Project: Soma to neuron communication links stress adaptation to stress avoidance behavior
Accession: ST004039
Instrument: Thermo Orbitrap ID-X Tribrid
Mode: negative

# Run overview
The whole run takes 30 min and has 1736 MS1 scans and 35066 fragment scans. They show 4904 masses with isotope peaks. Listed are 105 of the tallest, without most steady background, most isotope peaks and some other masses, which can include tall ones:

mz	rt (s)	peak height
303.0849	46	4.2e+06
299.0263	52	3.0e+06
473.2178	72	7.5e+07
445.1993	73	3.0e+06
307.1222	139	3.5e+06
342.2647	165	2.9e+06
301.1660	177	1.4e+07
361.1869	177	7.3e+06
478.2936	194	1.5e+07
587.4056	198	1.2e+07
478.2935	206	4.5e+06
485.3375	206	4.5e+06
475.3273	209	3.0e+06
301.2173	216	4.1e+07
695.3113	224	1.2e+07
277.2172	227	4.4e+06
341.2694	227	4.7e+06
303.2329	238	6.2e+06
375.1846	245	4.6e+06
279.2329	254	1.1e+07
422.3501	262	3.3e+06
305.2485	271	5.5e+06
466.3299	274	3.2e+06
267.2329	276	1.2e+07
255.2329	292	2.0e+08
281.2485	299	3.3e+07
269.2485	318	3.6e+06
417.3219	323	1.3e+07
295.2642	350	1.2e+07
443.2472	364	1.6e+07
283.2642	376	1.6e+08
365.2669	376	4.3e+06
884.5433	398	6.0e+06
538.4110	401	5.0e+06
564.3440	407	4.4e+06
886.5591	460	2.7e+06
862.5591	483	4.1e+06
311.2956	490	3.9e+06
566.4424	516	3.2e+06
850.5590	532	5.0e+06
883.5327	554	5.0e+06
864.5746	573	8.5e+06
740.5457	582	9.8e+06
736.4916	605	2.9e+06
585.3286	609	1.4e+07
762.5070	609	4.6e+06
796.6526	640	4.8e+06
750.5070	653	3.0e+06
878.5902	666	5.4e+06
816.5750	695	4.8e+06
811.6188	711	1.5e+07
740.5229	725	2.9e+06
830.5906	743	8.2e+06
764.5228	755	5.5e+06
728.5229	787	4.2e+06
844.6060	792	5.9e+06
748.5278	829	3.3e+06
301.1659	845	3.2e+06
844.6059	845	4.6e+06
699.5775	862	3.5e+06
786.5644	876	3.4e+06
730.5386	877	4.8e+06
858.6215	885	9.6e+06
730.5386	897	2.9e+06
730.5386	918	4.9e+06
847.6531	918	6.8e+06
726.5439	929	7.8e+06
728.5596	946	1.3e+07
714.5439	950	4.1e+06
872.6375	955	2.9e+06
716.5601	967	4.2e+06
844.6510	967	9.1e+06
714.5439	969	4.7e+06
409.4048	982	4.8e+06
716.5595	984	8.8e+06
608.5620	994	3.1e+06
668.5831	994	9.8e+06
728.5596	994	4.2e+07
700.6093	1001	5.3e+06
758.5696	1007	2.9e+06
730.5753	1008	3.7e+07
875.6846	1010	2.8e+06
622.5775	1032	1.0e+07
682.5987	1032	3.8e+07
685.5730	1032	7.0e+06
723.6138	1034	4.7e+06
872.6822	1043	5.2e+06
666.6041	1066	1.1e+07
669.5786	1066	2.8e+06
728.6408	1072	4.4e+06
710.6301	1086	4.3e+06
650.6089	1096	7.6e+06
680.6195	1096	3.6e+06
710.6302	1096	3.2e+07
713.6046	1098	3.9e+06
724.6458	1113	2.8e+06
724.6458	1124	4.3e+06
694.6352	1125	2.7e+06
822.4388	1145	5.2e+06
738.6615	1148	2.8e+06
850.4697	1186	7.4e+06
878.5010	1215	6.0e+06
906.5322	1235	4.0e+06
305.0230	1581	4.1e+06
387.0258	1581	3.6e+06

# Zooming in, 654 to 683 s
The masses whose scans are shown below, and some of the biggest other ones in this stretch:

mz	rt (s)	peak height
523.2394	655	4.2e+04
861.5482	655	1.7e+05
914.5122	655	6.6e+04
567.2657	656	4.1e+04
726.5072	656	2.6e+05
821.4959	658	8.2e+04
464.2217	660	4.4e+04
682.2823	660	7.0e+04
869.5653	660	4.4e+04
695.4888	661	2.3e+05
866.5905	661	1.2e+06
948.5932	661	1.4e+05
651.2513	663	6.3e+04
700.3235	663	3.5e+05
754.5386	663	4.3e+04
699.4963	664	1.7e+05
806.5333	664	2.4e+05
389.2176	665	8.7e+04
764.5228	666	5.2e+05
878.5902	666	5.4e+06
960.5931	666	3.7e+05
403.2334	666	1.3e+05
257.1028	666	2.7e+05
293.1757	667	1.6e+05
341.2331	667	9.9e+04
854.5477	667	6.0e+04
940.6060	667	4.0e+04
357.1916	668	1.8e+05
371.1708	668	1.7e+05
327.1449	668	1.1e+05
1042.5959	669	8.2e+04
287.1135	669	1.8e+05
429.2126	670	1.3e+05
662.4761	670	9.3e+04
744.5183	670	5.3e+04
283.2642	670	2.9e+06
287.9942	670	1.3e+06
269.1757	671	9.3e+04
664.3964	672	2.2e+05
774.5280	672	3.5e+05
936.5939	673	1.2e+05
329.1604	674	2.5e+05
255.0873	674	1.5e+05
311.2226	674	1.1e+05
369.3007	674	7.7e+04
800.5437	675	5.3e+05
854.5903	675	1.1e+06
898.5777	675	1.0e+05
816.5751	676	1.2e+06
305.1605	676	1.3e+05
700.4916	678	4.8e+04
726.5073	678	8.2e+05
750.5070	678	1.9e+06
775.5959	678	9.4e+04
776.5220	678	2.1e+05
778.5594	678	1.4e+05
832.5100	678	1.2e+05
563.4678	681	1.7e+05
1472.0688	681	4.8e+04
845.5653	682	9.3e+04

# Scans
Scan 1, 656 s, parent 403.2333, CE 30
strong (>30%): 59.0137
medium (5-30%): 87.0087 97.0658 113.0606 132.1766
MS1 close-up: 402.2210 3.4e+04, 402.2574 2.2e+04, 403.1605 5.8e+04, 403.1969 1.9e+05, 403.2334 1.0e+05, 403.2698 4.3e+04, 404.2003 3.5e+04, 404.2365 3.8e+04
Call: Ion formula C20H35O8-; adduct and structure open.
Annotated peaks: 59.0137: C2H3O2-; 87.0087: C3H3O3-; 97.0658: C6H9O-; 113.0606: C6H9O2-

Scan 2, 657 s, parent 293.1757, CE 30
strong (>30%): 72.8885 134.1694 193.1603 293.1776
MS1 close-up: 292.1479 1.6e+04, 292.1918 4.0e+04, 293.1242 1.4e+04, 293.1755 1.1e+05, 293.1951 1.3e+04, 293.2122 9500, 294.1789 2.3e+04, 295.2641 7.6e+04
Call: C17H25O4-; most likely C17H26O4 as [M-H]-. No structure assigned.
Annotated peaks: 193.1603: C13H21O-; 293.1776: precursor

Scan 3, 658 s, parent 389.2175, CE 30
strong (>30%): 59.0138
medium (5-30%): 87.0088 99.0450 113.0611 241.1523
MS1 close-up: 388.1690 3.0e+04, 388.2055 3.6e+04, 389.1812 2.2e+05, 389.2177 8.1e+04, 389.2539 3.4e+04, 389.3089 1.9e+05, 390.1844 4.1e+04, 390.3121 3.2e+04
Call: Ion formula C19H33O8-; adduct and structure open.
Annotated peaks: 59.0138: C2H3O2-; 87.0088: C3H3O3-; 99.0450: C5H7O2-; 113.0611: C6H9O2-

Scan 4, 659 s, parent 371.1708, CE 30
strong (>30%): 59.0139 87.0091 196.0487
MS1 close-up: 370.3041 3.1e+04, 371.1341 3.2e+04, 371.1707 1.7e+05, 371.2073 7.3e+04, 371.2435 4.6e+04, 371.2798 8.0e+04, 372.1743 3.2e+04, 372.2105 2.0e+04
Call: Best ion formula, uncertain: C18H27O8-. The spectrum may be mixed.
Annotated peaks: 59.0139: C2H3O2-; 87.0091: C3H3O3-

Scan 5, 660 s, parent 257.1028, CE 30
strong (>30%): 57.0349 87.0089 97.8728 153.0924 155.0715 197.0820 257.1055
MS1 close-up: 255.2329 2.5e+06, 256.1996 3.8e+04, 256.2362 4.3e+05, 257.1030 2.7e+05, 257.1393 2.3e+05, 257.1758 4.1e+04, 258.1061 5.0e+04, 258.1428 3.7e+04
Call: Ion formula C12H17O6-; adduct and structure open.
Annotated peaks: 57.0349: C3H5O-; 87.0089: C3H3O3-; 153.0924: C9H13O2-; 155.0715: C8H11O3-; 197.0820: C10H13O4- loss of C2H4O2; 257.1055: precursor

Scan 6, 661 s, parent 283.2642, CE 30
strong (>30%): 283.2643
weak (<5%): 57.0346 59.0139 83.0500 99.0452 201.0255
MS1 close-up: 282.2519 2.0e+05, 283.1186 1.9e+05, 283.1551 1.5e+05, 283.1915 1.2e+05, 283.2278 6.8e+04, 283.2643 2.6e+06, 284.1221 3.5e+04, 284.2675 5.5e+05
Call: Ion formula C18H35O2-; adduct and structure open. Possibly formed in the source.
Annotated peaks: 57.0346: C3H5O-; 59.0139: C2H3O2-; 83.0500: C5H7O-; 99.0452: C5H7O2-; 283.2643: precursor

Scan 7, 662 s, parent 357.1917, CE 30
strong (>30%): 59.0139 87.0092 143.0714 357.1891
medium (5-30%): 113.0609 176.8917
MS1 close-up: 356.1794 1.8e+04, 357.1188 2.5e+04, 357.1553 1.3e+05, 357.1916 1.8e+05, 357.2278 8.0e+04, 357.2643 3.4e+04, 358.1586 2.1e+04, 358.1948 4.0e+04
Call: Ion formula C18H29O7-; adduct and structure open.
Annotated peaks: 59.0139: C2H3O2-; 87.0092: C3H3O3-; 113.0609: C6H9O2-; 143.0714: C7H11O3-; 357.1891: precursor

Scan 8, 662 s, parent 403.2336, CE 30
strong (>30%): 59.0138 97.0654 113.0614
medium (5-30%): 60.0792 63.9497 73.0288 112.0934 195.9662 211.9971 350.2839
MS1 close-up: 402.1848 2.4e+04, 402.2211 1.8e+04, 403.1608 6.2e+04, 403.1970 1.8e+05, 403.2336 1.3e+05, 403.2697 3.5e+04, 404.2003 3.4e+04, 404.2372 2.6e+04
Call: Ion formula C20H35O8-; adduct and structure open.
Annotated peaks: 59.0138: C2H3O2-; 73.0288: C3H5O2-; 97.0654: C6H9O-; 113.0614: C6H9O2-

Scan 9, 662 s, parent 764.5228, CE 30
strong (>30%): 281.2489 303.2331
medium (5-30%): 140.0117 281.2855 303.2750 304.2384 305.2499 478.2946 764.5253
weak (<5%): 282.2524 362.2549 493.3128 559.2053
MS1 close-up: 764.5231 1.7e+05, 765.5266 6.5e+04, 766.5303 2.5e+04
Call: PE 18:1_20:4, C43H76NO8P, [M-H]-; phosphatidylethanolamine by its class-specific fragments.
Annotated peaks: 140.0117: C2H7NO4P-; 281.2489: C18H33O2-; 281.2855: C19H37O-; 303.2331: C20H31O2-; 478.2946: C23H45NO7P-; 764.5253: precursor

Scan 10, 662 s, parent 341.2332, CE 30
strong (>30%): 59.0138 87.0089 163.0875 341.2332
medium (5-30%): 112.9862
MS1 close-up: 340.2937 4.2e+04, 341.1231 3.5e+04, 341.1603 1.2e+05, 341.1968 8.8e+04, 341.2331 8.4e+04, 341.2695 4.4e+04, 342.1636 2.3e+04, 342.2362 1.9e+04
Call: Ion formula C19H33O5-; adduct and structure open.
Annotated peaks: 59.0138: C2H3O2-; 87.0089: C3H3O3-; 341.2332: precursor

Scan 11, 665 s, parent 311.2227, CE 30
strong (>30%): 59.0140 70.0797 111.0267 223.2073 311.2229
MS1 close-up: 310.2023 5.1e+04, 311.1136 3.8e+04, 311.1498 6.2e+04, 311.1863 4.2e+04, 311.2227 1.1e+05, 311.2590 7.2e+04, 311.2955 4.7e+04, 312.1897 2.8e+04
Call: Best ion formula, uncertain: C18H31O4-. The spectrum may be mixed.
Annotated peaks: 59.0140: C2H3O2-; 223.2073: C15H27O- loss of C3H4O3; 311.2229: precursor

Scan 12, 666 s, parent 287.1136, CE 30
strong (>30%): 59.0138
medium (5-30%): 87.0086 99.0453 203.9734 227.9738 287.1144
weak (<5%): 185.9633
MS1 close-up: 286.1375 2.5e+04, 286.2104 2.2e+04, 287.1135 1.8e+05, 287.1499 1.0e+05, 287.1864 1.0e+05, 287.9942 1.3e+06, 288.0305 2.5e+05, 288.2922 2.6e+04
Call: Best ion formula, uncertain: C13H19O7-. The spectrum may be mixed.
Annotated peaks: 59.0138: C2H3O2-; 87.0086: C3H3O3-; 99.0453: C5H7O2-; 287.1144: precursor

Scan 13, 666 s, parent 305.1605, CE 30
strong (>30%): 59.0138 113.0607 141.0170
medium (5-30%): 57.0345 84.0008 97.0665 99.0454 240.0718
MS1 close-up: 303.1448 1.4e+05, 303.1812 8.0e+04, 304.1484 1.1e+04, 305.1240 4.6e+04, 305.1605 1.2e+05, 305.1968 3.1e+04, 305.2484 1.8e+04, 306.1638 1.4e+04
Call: Best ion formula, uncertain: C14H25O7-. This scan alone may not settle the call.
Annotated peaks: 57.0345: C3H5O-; 59.0138: C2H3O2-; 97.0665: C6H9O-; 99.0454: C5H7O2-; 113.0607: C6H9O2-

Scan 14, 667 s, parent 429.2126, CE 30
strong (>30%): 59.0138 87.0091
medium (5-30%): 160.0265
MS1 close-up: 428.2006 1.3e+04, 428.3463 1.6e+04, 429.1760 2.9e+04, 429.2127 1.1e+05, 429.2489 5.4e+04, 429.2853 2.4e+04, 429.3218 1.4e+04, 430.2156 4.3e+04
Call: Best ion formula, uncertain: C21H33O9-. This scan alone may not settle the call. The spectrum may be mixed.
Annotated peaks: 59.0138: C2H3O2-; 87.0091: C3H3O3-

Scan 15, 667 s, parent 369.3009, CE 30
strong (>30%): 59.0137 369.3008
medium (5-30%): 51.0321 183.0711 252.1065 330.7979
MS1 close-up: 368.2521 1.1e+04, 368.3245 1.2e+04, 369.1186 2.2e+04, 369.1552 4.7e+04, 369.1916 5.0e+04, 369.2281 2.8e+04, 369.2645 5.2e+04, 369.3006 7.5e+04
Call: Ion formula C22H41O4-; adduct and structure open. The spectrum may be mixed.

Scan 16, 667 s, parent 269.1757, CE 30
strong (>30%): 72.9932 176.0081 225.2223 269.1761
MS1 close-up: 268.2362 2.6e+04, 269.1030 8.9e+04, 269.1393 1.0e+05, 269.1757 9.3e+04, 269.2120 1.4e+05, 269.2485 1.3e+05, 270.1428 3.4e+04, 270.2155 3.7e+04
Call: Best ion formula, uncertain: C15H25O4-. The spectrum may be mixed.

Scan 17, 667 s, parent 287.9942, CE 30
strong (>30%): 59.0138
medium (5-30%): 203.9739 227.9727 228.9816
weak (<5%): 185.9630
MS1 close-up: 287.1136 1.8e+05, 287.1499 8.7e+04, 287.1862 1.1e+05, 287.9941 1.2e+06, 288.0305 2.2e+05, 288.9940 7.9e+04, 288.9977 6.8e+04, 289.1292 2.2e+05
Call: Mass differences fit C2H4O2 to 227.9727. Ranked ion formulas (unconfirmed): C8H8N3O5P2-, score 0.44; C6H11NO8PS-, score 0.16.

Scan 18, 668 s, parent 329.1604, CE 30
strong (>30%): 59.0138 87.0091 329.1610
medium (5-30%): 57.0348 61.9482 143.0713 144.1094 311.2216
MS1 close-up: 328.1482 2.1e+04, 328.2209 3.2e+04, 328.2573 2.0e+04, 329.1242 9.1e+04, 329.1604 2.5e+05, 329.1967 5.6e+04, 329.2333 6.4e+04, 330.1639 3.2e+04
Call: Best ion formula, uncertain: C16H25O7-. This scan alone may not settle the call.
Annotated peaks: 57.0348: C3H5O-; 59.0138: C2H3O2-; 87.0091: C3H3O3-; 143.0713: C7H11O3-; 329.1610: precursor

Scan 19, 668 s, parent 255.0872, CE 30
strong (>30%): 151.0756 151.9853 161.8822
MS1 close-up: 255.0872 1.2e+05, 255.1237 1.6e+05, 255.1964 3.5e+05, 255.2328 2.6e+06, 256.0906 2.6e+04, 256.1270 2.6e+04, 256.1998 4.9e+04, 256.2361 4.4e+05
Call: Ion formula C12H15O6-; adduct and structure open. This scan alone may not settle the call. The spectrum may be mixed.

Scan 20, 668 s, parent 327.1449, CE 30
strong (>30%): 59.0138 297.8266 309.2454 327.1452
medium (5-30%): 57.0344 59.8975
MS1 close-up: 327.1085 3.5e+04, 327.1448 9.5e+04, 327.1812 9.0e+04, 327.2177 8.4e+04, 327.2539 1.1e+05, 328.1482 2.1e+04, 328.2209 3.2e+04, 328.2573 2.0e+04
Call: Best ion formula, uncertain: C16H23O7-. The spectrum may be mixed.
Annotated peaks: 57.0344: C3H5O-; 59.0138: C2H3O2-; 327.1452: precursor

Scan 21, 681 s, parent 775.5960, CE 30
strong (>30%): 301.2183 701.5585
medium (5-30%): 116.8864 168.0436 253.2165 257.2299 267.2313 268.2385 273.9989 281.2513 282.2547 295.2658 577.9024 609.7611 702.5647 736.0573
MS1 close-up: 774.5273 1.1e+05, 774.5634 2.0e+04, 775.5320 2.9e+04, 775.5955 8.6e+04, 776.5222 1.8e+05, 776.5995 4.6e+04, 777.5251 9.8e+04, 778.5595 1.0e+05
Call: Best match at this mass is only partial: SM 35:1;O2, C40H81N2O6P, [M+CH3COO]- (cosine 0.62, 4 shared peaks).

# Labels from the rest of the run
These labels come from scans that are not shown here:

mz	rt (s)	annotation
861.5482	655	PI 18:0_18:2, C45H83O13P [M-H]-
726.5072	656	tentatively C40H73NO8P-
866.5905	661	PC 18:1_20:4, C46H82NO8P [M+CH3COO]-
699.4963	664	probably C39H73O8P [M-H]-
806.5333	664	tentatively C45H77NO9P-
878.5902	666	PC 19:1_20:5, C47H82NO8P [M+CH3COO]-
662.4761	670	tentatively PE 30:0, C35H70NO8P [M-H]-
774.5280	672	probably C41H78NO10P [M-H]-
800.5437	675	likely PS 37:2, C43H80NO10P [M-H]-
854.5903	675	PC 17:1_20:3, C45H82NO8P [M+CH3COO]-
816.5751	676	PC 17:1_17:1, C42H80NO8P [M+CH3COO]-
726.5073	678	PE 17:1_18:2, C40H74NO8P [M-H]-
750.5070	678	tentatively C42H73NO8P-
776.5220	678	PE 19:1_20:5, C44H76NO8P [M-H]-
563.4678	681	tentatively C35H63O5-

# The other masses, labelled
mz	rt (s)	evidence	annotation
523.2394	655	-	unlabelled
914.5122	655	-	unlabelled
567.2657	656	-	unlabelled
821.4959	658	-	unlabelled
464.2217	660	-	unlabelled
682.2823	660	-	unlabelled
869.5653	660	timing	probably [M+NO3]- of the molecule that gives 866.5905 (PC 18:1_20:4)
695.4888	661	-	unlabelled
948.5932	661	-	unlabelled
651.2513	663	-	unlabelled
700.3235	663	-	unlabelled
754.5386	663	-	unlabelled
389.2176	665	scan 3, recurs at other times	C19H33O8- (perhaps background, or a peak's tail)
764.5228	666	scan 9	PE 18:1_20:4, C43H76NO8P [M-H]-
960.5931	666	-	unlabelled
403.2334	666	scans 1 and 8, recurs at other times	C20H35O8- (perhaps background, or a peak's tail)
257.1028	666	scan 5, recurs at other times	C12H17O6- (perhaps background, or a peak's tail)
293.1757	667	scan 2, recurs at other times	probably C17H26O4 [M-H]- (perhaps background, or a peak's tail)
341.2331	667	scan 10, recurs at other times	C19H33O5- (perhaps background, or a peak's tail)
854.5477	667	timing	probably [M+Cl]- of the molecule that gives 878.5902 (PC 19:1_20:5)
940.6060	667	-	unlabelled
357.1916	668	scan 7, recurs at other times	C18H29O7- (perhaps background, or a peak's tail)
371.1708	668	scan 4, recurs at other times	tentatively C18H27O8- (the spectrum may be mixed) (perhaps background, or a peak's tail)
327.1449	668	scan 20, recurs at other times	tentatively C16H23O7- (the spectrum may be mixed) (perhaps background, or a peak's tail)
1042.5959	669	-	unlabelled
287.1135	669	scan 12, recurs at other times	tentatively C13H19O7- (the spectrum may be mixed) (perhaps background, or a peak's tail)
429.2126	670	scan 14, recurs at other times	tentatively C21H33O9- (the spectrum may be mixed) (perhaps background, or a peak's tail)
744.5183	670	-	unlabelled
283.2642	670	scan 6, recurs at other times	C18H35O2- (perhaps background, or a peak's tail)
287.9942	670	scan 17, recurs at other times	unlabelled (perhaps background, or a peak's tail)
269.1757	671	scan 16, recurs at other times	tentatively C15H25O4- (the spectrum may be mixed) (perhaps background, or a peak's tail)
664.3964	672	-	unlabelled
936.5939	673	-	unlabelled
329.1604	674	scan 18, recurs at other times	tentatively C16H25O7- (perhaps background, or a peak's tail)
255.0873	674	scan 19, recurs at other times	probably C12H15O6- (the spectrum may be mixed) (perhaps background, or a peak's tail)
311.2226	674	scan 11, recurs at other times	tentatively C18H31O4- (the spectrum may be mixed) (perhaps background, or a peak's tail)
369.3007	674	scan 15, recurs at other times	probably C22H41O4- (the spectrum may be mixed) (perhaps background, or a peak's tail)
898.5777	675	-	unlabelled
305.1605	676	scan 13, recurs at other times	tentatively C14H25O7- (perhaps background, or a peak's tail)
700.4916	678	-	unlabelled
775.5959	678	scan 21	unlabelled
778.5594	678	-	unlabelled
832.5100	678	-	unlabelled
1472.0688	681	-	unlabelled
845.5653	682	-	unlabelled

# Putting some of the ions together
- At 661 s, 2 masses probably come from one molecule, PC 18:1_20:4 (C46H82NO8P): 866.5905 [M+CH3COO]- and 869.5653 [M+NO3]-.
- At 666 s, 2 masses probably come from one molecule, PC 19:1_20:5 (C47H82NO8P): 878.5902 [M+CH3COO]- and 854.5477 [M+Cl]-.